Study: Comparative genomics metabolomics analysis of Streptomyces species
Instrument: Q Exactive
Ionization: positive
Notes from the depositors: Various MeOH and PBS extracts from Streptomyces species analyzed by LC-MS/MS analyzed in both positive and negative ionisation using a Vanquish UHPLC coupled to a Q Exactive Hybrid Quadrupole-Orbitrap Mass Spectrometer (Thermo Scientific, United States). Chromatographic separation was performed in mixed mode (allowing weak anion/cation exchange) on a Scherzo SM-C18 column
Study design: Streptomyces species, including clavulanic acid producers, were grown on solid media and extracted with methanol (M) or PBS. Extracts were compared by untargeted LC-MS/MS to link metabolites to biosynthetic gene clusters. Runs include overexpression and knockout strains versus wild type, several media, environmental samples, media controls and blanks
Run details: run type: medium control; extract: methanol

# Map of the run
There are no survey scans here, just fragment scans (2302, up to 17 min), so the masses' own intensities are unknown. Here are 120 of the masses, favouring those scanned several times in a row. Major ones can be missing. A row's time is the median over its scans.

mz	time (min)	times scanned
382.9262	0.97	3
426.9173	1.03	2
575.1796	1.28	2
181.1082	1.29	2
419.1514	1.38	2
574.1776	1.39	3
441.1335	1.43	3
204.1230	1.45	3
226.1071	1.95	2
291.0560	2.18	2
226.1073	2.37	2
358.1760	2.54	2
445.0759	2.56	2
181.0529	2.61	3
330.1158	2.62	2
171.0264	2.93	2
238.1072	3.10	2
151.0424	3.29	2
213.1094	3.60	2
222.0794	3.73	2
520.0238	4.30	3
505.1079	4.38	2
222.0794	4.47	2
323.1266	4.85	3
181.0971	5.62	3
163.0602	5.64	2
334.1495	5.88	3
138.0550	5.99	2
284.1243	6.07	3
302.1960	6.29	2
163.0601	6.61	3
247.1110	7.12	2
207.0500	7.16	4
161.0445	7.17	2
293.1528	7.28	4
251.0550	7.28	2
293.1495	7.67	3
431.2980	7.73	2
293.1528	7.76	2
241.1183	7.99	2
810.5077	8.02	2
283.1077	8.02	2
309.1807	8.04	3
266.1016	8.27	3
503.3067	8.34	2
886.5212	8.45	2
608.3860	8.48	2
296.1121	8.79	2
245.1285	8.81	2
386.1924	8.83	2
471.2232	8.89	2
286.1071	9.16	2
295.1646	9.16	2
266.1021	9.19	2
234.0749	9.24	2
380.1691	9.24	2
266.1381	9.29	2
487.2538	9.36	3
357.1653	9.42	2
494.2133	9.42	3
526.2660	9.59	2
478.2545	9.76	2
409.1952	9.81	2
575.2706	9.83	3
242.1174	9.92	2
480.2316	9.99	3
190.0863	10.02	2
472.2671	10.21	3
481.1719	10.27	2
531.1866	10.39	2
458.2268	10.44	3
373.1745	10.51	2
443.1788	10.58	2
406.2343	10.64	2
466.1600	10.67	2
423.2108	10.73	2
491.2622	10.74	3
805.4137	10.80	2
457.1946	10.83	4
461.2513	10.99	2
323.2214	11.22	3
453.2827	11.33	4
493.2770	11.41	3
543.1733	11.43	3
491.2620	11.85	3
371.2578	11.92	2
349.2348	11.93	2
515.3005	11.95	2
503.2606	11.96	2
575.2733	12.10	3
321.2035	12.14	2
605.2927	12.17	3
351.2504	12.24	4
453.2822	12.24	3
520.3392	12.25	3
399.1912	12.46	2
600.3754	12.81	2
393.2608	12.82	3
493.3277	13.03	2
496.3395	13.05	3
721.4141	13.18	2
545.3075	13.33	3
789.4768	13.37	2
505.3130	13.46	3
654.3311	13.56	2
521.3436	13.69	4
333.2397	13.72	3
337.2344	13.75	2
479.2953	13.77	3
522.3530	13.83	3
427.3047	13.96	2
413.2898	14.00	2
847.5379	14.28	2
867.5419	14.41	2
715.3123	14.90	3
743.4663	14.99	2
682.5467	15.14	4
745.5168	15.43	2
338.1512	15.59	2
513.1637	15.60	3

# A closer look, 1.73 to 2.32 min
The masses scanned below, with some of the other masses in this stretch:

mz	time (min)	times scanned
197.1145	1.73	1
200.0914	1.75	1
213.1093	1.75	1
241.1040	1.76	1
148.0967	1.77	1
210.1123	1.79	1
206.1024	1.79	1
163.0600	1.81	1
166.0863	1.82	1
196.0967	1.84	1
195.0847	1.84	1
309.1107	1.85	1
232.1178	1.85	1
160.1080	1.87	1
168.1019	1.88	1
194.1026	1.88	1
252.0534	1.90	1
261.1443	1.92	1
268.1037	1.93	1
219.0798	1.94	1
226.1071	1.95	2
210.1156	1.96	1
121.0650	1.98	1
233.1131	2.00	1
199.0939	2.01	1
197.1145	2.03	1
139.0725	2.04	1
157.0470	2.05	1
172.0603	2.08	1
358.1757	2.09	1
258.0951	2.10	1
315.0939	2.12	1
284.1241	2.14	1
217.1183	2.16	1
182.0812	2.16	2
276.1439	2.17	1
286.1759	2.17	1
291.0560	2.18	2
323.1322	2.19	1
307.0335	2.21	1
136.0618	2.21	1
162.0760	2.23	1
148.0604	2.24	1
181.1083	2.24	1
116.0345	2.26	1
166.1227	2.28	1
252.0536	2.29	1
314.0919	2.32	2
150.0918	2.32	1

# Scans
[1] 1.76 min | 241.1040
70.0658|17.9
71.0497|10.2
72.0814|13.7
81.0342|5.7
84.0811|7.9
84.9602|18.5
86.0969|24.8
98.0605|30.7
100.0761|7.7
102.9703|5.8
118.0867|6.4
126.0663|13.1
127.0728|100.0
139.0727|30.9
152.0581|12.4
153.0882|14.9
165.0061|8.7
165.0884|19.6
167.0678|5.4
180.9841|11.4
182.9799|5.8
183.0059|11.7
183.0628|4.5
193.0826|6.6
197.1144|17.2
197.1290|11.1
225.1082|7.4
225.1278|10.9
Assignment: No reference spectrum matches. Tentative formulas, best first: C8H13N6O3+ 0.10. Losses from the precursor: CO2 to 197.1144. Fragments with one fitting formula: 126.0663 C5H8N3O+, 71.0497 C4H7O+.

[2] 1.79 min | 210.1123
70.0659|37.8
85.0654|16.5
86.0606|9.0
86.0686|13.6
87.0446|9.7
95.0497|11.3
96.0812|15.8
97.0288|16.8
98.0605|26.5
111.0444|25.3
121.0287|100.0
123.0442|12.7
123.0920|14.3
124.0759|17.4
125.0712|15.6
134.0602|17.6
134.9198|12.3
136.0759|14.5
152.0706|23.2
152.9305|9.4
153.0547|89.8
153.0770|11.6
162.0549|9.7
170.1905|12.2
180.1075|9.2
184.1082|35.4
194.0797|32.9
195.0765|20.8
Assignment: Ion C11H16NO3+, likely [M+H]+ of C11H15NO3; structure open. Estimated probability 0.87.
Peak formulas, by exact mass: m/z 70.0659 C4H8N+ | m/z 85.0654 C5H9O+ | m/z 86.0606 C4H8NO+ | m/z 87.0446 C4H7O2+ | m/z 95.0497 C6H7O+ | m/z 96.0812 C6H10N+ | m/z 97.0288 C5H5O2+ | m/z 98.0605 C5H8NO+ | m/z 111.0444 C6H7O2+ | m/z 121.0287 C7H5O2+ | m/z 123.0442 C7H7O2+ | m/z 124.0759 C7H10NO+ | m/z 134.0602 C8H8NO+ | m/z 136.0759 C8H10NO+ | m/z 152.0706 C8H10NO2+ | m/z 153.0547 C8H9O3+ | m/z 162.0549 C9H8NO2+

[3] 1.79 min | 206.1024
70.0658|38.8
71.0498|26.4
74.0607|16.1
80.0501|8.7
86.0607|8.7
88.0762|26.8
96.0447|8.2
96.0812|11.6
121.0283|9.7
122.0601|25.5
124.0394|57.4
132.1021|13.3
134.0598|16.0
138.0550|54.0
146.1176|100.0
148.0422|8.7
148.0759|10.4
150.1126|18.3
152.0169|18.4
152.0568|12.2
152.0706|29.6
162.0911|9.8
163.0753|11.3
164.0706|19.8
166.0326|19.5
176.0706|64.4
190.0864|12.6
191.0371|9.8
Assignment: Ion formula C8H16NO5+; adduct and structure open. Estimated probability 0.92.
Peak formulas, by exact mass: m/z 70.0658 C4H8N+ | m/z 71.0498 C4H7O+ | m/z 74.0607 C3H8NO+ | m/z 80.0501 C5H6N+ | m/z 86.0607 C4H8NO+ | m/z 88.0762 C4H10NO+ | m/z 96.0447 C5H6NO+ | m/z 96.0812 C6H10N+ | m/z 121.0283 C7H5O2+ | m/z 122.0601 C7H8NO+ | m/z 124.0394 C6H6NO2+ | m/z 132.1021 C6H14NO2+ | m/z 134.0598 C8H8NO+ | m/z 138.0550 C7H8NO2+ | m/z 150.1126 C6H16NO3+ | m/z 152.0706 C8H10NO2+
Candidates for C8H15NO5 [M+H]+, with the chance of each: Casuarine, OCC1C(O)C(O)C2C(O)C(O)CN12 0.14 | other 0.86

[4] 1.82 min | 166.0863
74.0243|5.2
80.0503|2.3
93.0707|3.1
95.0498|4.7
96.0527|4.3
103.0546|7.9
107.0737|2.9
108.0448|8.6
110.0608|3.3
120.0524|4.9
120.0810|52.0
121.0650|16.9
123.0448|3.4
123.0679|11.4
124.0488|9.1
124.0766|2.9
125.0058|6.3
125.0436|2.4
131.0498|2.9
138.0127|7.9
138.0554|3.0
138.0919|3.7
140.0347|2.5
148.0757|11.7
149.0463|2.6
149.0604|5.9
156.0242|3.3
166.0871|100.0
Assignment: Ion C9H12NO2+, likely [M+H]+ of C9H11NO2; structure open. Estimated probability 1.00.
Peak formulas, by exact mass: m/z 74.0243 C2H4NO2+ | m/z 80.0503 C5H6N+ | m/z 93.0707 C7H9+ | m/z 95.0498 C6H7O+ | m/z 103.0546 C8H7+ | m/z 108.0448 C6H6NO+ | m/z 110.0608 C6H8NO+ | m/z 120.0810 C8H10N+ | m/z 121.0650 C8H9O+ | m/z 123.0448 C7H7O2+ | m/z 123.0679 C7H9NO+• | m/z 124.0766 C7H10NO+ | m/z 131.0498 C9H7O+ | m/z 138.0554 C7H8NO2+ | m/z 138.0919 C8H12NO+ | m/z 148.0757 C9H10NO+ | m/z 149.0604 C9H9O2+ | m/z 166.0871 precursor
Candidates for C9H11NO2 [M+H]+, with the chance of each: Phenylalanine, NC(Cc1ccccc1)C(=O)O 0.44 | other 0.56

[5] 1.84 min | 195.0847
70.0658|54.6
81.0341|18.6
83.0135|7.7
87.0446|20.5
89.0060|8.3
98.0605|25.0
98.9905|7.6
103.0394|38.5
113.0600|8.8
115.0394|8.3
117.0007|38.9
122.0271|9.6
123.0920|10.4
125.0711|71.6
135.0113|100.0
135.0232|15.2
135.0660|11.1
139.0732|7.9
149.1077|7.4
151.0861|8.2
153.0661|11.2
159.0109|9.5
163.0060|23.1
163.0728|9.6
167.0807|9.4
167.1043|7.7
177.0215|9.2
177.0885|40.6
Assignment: Ion formula probably C10H12NO3+. The selected precursor is its M+1 isotope peak.

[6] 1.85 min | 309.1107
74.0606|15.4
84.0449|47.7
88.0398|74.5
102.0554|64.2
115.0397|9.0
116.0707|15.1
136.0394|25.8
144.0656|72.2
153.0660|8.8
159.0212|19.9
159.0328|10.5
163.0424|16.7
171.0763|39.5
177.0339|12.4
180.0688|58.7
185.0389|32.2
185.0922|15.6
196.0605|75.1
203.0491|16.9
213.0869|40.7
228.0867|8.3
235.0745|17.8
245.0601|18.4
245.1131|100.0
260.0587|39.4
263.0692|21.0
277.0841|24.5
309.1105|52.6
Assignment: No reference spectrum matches. Tentative formulas, best first: C11H21N2O6S+ 0.10. Losses from the precursor: CH4O to 277.0841, C2H6O to 263.0692, C5H7NO3 to 180.0688. Fragments with one fitting formula: 171.0763 C7H11N2O3+, 153.0660 C7H9N2O2+, 144.0656 C6H10NO3+, 116.0707 C5H10NO2+, 115.0397 C5H7O3+, 102.0554 C4H8NO2+, 88.0398 C3H6NO2+, 84.0449 C4H6NO+, 74.0606 C3H8NO+. Often a marker: 84.0449 (glutamate or glutamine fragment); isomers are possible.

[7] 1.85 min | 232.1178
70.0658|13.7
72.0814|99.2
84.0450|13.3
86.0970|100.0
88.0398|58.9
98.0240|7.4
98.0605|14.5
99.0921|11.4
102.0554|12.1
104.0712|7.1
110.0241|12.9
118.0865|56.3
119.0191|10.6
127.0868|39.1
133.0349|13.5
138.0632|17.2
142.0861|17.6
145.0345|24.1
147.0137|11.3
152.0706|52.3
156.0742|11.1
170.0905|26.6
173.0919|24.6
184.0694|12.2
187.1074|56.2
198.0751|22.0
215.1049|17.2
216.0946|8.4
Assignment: Ion C10H18NO5+, likely [M+H]+ of C10H17NO5; structure open. Estimated probability 0.90.
Peak formulas, by exact mass: m/z 70.0658 C4H8N+ | m/z 72.0814 C4H10N+ | m/z 84.0450 C4H6NO+ | m/z 86.0970 C5H12N+ | m/z 88.0398 C3H6NO2+ | m/z 98.0240 C4H4NO2+ | m/z 98.0605 C5H8NO+ | m/z 102.0554 C4H8NO2+ | m/z 104.0712 C4H10NO2+ | m/z 110.0241 C5H4NO2+ | m/z 118.0865 C5H12NO2+ | m/z 142.0861 C7H12NO2+ | m/z 152.0706 C8H10NO2+

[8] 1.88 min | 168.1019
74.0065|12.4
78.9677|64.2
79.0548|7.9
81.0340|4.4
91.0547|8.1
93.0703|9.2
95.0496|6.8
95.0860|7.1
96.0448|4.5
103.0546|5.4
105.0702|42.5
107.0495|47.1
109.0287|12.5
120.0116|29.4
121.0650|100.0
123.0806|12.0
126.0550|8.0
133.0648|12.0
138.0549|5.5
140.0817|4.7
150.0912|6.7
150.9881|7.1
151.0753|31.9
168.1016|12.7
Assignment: Ion formula C9H14NO2+; adduct and structure open. Estimated probability 0.99.
Peak formulas, by exact mass: m/z 79.0548 C6H7+ | m/z 81.0340 C5H5O+ | m/z 91.0547 C7H7+ | m/z 93.0703 C7H9+ | m/z 95.0496 C6H7O+ | m/z 95.0860 C7H11+ | m/z 96.0448 C5H6NO+ | m/z 103.0546 C8H7+ | m/z 105.0702 C8H9+ | m/z 107.0495 C7H7O+ | m/z 109.0287 C6H5O2+ | m/z 121.0650 C8H9O+ | m/z 123.0806 C8H11O+ | m/z 126.0550 C6H8NO2+ | m/z 133.0648 C9H9O+ | m/z 138.0549 C7H8NO2+ | m/z 150.0912 C9H12NO+ | m/z 151.0753 C9H11O2+ | m/z 168.1016 precursor

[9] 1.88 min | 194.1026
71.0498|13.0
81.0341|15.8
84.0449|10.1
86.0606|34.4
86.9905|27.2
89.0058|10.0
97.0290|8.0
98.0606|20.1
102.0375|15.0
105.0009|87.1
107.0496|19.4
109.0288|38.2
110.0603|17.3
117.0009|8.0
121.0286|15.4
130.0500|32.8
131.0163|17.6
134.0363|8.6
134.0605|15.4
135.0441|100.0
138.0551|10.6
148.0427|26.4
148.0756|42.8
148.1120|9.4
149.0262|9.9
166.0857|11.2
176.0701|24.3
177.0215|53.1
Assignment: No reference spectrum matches. Formula: undetermined. Fragments with one fitting formula: 86.0606 C4H8NO+.

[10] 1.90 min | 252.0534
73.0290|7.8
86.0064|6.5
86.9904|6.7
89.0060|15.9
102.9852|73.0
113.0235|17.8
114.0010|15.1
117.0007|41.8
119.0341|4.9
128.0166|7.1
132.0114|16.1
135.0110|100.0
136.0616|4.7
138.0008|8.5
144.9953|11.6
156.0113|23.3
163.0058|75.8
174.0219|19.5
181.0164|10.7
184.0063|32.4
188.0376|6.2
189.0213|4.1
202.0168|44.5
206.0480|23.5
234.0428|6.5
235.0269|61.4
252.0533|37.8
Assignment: Ion C8H14NO6S+, likely [M+H]+ of C8H13NO6S; structure open. Estimated probability 0.97. Class: Carboxylic acids and derivatives.
Peak formulas, by exact mass: m/z 73.0290 C3H5O2+ | m/z 86.0064 C3H4NS+ | m/z 86.9904 C3H3OS+ | m/z 89.0060 C3H5OS+ | m/z 102.9852 C3H3O2S+ | m/z 113.0235 C5H5O3+ | m/z 114.0010 C4H4NOS+ | m/z 117.0007 C4H5O2S+ | m/z 119.0341 C4H7O4+ | m/z 128.0166 C5H6NOS+ | m/z 132.0114 C4H6NO2S+ | m/z 135.0110 C4H7O3S+ | m/z 136.0616 C4H10NO4+ | m/z 138.0008 C6H4NOS+ | m/z 144.9953 C5H5O3S+ | m/z 156.0113 C6H6NO2S+ | m/z 163.0058 C5H7O4S+ | m/z 174.0219 C6H8NO3S+ | m/z 181.0164 C5H9O5S+ | m/z 184.0063 C7H6NO3S+ | m/z 188.0376 C7H10NO3S+ | m/z 189.0213 C7H9O4S+ | m/z 202.0168 C7H8NO4S+ | m/z 206.0480 C7H12NO4S+ | m/z 234.0428 C8H12NO5S+ | m/z 235.0269 C8H11O6S+ | m/z 252.0533 precursor
Candidates for C8H13NO6S [M+H]+, with the chance of each: COC(=O)CC(SCC(N)C(=O)O)C(=O)O 0.11 | COC(=O)C(CC(=O)O)SCC(N)C(=O)O 0.09 | other 0.80

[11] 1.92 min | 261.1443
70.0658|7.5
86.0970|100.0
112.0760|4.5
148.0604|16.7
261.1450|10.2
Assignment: [M+H]+ of Leu-Glu (C11H20N2O5); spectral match. CC(C)CC(N)C(=O)NC(CCC(=O)O)C(=O)O Could also be Isoleucylglutamate (CCC(C)C(N)C(=O)NC(CCC(=O)O)C(=O)O).
Peak formulas, by exact mass: m/z 70.0658 C4H8N+ | m/z 86.0970 C5H12N+ | m/z 148.0604 C5H10NO4+ | m/z 261.1450 precursor

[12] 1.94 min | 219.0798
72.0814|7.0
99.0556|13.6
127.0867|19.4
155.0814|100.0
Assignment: Ion C8H15N2O3S+, likely [M+H]+ of C8H14N2O3S; structure open. Estimated probability 0.99.
Peak formulas, by exact mass: m/z 72.0814 C4H10N+ | m/z 99.0556 C4H7N2O+ | m/z 127.0867 C6H11N2O+ | m/z 155.0814 C7H11N2O2+
Candidates for C8H14N2O3S [M+H]+, with the chance of each: CC1NC(=O)C(CC[S+](C)[O-])NC1=O (in silico) 0.10 | other 0.90

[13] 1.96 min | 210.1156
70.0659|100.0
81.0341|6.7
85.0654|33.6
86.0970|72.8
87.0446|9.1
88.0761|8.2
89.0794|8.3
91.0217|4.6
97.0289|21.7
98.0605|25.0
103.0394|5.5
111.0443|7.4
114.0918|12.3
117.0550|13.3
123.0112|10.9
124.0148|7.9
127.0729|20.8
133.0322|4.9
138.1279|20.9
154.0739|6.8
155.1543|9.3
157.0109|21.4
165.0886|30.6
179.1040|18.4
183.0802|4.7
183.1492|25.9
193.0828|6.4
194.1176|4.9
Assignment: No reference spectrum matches. Formula: undetermined. Fragments with one fitting formula: 88.0761 C4H10NO+, 86.0970 C5H12N+. Often a marker: 86.0970 (leucine or isoleucine immonium); isomers are possible.

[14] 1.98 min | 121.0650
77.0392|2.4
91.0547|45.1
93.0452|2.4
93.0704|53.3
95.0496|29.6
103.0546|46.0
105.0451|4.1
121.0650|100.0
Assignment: Ion formula C8H9O+; adduct and structure open. Estimated probability 1.00.
Peak formulas, by exact mass: m/z 77.0392 C6H5+ | m/z 91.0547 C7H7+ | m/z 93.0704 C7H9+ | m/z 95.0496 C6H7O+ | m/z 103.0546 C8H7+ | m/z 121.0650 precursor

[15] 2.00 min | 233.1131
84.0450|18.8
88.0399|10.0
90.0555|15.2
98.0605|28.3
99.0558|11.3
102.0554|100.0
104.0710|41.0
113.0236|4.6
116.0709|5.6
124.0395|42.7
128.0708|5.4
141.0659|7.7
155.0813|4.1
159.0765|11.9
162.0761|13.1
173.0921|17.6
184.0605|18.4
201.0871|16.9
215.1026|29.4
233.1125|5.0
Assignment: Ion C9H17N2O5+, likely [M+H]+ of C9H16N2O5; structure open. Estimated probability 0.98.
Peak formulas, by exact mass: m/z 84.0450 C4H6NO+ | m/z 88.0399 C3H6NO2+ | m/z 90.0555 C3H8NO2+ | m/z 98.0605 C5H8NO+ | m/z 99.0558 C4H7N2O+ | m/z 102.0554 C4H8NO2+ | m/z 104.0710 C4H10NO2+ | m/z 113.0236 C5H5O3+ | m/z 116.0709 C5H10NO2+ | m/z 124.0395 C6H6NO2+ | m/z 128.0708 C6H10NO2+ | m/z 141.0659 C6H9N2O2+ | m/z 155.0813 C7H11N2O2+ | m/z 159.0765 C6H11N2O3+ | m/z 162.0761 C6H12NO4+ | m/z 173.0921 C7H13N2O3+ | m/z 184.0605 C8H10NO4+ | m/z 201.0871 C8H13N2O4+ | m/z 215.1026 C9H15N2O4+ | m/z 233.1125 precursor

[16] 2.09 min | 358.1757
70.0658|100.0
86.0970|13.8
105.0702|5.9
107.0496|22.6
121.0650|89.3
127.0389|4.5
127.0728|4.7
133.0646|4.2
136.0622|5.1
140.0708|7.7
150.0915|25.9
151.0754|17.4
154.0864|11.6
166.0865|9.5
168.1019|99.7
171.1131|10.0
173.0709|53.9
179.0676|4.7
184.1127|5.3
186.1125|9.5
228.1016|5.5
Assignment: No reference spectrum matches. Formula: undetermined. Fragments with one fitting formula: 173.0709 C10H9N2O+, 171.1131 C8H15N2O2+, 166.0865 C9H12NO2+, 154.0864 C8H12NO2+, 150.0915 C9H12NO+, 140.0708 C7H10NO2+, 136.0622 C5H6N5+, 121.0650 C8H9O+, 107.0496 C7H7O+, 105.0702 C8H9+, 86.0970 C5H12N+.

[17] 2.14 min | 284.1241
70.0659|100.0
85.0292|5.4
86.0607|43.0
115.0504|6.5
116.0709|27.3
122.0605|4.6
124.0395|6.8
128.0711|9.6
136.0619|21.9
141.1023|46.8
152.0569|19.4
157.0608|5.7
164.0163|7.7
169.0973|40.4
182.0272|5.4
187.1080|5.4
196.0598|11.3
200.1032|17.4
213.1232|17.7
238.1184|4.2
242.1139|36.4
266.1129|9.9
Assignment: Ion C12H18N3O5+, likely [M+H]+ of C12H17N3O5; structure open. Estimated probability 0.84.
Peak formulas, by exact mass: m/z 70.0659 C4H8N+ | m/z 85.0292 C4H5O2+ | m/z 86.0607 C4H8NO+ | m/z 115.0504 C4H7N2O2+ | m/z 116.0709 C5H10NO2+ | m/z 122.0605 C7H8NO+ | m/z 124.0395 C6H6NO2+ | m/z 128.0711 C6H10NO2+ | m/z 141.1023 C7H13N2O+ | m/z 157.0608 C6H9N2O3+ | m/z 169.0973 C8H13N2O2+ | m/z 187.1080 C8H15N2O3+ | m/z 196.0598 C9H10NO4+ | m/z 200.1032 C8H14N3O3+ | m/z 213.1232 C10H17N2O3+ | m/z 238.1184 C11H16N3O3+ | m/z 242.1139 C10H16N3O4+

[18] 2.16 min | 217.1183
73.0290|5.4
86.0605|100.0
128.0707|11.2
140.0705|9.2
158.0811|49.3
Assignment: Ion C9H17N2O4+, likely [M+H]+ of C9H16N2O4; structure open. Estimated probability 0.88.
Peak formulas, by exact mass: m/z 73.0290 C3H5O2+ | m/z 86.0605 C4H8NO+ | m/z 128.0707 C6H10NO2+ | m/z 140.0705 C7H10NO2+ | m/z 158.0811 C7H12NO3+

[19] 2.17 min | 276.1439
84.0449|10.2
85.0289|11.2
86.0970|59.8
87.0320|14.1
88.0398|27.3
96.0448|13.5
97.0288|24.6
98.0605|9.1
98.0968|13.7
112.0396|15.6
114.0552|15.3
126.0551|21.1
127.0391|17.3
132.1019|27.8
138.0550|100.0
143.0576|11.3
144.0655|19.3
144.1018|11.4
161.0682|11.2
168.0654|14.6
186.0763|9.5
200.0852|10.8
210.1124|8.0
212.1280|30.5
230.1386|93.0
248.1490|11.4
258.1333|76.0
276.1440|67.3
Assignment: Ion formula C12H22NO6+; adduct and structure open. Estimated probability 1.00.
Peak formulas, by exact mass: m/z 84.0449 C4H6NO+ | m/z 85.0289 C4H5O2+ | m/z 86.0970 C5H12N+ | m/z 88.0398 C3H6NO2+ | m/z 96.0448 C5H6NO+ | m/z 97.0288 C5H5O2+ | m/z 98.0605 C5H8NO+ | m/z 98.0968 C6H12N+ | m/z 112.0396 C5H6NO2+ | m/z 114.0552 C5H8NO2+ | m/z 126.0551 C6H8NO2+ | m/z 127.0391 C6H7O3+ | m/z 132.1019 C6H14NO2+ | m/z 138.0550 C7H8NO2+ | m/z 144.0655 C6H10NO3+ | m/z 144.1018 C7H14NO2+ | m/z 186.0763 C8H12NO4+ | m/z 210.1124 C11H16NO3+ | m/z 212.1280 C11H18NO3+ | m/z 230.1386 C11H20NO4+ | m/z 248.1490 C11H22NO5+ | m/z 258.1333 C12H20NO5+ | m/z 276.1440 precursor
Candidates for C12H23NO7 [M+H-H2O]+, with the chance of each: CC(C)CC(NC(C=O)C(O)C(O)C(O)CO)C(=O)O 0.24 | CC(C)CC(NCC(=O)C(O)C(O)C(O)CO)C(=O)O 0.06 | other 0.70

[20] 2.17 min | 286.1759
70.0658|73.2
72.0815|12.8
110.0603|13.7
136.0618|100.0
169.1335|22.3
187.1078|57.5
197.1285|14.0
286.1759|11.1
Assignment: Ion C13H24N3O4+, likely [M+H]+ of C13H23N3O4; structure open. Estimated probability 0.97.
Peak formulas, by exact mass: m/z 70.0658 C4H8N+ | m/z 72.0815 C4H10N+ | m/z 110.0603 C6H8NO+ | m/z 169.1335 C9H17N2O+ | m/z 187.1078 C8H15N2O3+ | m/z 197.1285 C10H17N2O2+ | m/z 286.1759 precursor
Candidates for C13H23N3O4 [M+H]+, with the chance of each: Val-Pro-Ala, CC(NC(=O)C1CCCN1C(=O)C(N)C(C)C)C(=O)O 0.46 | other 0.54

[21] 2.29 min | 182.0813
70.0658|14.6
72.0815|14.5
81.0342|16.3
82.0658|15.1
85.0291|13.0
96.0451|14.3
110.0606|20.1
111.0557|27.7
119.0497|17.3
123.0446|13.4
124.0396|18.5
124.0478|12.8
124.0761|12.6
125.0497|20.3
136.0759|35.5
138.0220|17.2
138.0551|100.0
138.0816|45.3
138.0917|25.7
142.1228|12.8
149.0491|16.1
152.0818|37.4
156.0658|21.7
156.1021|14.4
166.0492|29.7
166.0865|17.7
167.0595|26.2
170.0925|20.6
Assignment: Ion C9H12NO3+, likely [M+H]+ of C9H11NO3; structure open. Estimated probability 0.95.
Peak formulas, by exact mass: m/z 70.0658 C4H8N+ | m/z 81.0342 C5H5O+ | m/z 82.0658 C5H8N+ | m/z 85.0291 C4H5O2+ | m/z 96.0451 C5H6NO+ | m/z 110.0606 C6H8NO+ | m/z 119.0497 C8H7O+ | m/z 123.0446 C7H7O2+ | m/z 124.0396 C6H6NO2+ | m/z 124.0761 C7H10NO+ | m/z 136.0759 C8H10NO+ | m/z 138.0551 C7H8NO2+ | m/z 138.0917 C8H12NO+ | m/z 156.0658 C7H10NO3+ | m/z 166.0492 C8H8NO3+

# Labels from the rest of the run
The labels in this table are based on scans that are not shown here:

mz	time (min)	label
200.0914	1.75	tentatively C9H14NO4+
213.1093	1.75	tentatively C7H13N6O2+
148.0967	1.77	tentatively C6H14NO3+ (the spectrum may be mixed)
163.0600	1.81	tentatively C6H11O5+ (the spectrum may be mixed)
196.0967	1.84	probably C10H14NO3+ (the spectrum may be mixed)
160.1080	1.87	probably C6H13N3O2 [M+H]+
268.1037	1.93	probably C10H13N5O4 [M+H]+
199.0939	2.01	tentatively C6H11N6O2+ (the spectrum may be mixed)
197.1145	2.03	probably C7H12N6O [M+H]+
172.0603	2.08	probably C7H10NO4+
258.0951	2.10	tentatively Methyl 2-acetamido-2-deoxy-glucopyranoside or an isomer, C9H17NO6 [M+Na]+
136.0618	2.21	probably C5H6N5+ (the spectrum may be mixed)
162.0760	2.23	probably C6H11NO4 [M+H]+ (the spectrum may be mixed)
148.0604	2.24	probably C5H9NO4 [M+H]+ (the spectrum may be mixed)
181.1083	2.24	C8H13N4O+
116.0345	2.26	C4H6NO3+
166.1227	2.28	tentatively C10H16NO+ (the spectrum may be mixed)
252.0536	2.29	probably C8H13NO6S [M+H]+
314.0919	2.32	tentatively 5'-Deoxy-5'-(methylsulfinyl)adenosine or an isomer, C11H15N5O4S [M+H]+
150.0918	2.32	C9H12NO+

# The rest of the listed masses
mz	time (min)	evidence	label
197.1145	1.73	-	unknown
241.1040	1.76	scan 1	unknown
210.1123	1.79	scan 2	probably C11H15NO3 [M+H]+
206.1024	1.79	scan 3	C8H16NO5+
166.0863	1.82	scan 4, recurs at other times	probably C9H11NO2 [M+H]+ (perhaps background, or a peak's tail)
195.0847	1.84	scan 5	perhaps an isotope peak of C10H12NO3+
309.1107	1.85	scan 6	unknown
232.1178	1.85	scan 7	probably C10H17NO5 [M+H]+
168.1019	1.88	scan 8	C9H14NO2+
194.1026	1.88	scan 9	unknown
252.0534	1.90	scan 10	probably C8H13NO6S [M+H]+
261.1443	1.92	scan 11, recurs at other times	putatively Leu-Glu or an isomer, C11H20N2O5 [M+H]+ (perhaps background, or a peak's tail)
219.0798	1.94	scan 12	probably C8H14N2O3S [M+H]+
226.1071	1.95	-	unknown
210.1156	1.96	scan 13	unknown
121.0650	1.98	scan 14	C8H9O+
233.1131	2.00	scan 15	probably C9H16N2O5 [M+H]+
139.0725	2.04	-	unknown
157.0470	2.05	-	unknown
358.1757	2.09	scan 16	unknown
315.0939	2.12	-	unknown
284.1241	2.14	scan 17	probably C12H17N3O5 [M+H]+
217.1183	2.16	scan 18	probably C9H16N2O4 [M+H]+
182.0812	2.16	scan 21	probably C9H11NO3 [M+H]+
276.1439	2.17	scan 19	C12H22NO6+
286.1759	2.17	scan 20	probably C13H23N3O4 [M+H]+
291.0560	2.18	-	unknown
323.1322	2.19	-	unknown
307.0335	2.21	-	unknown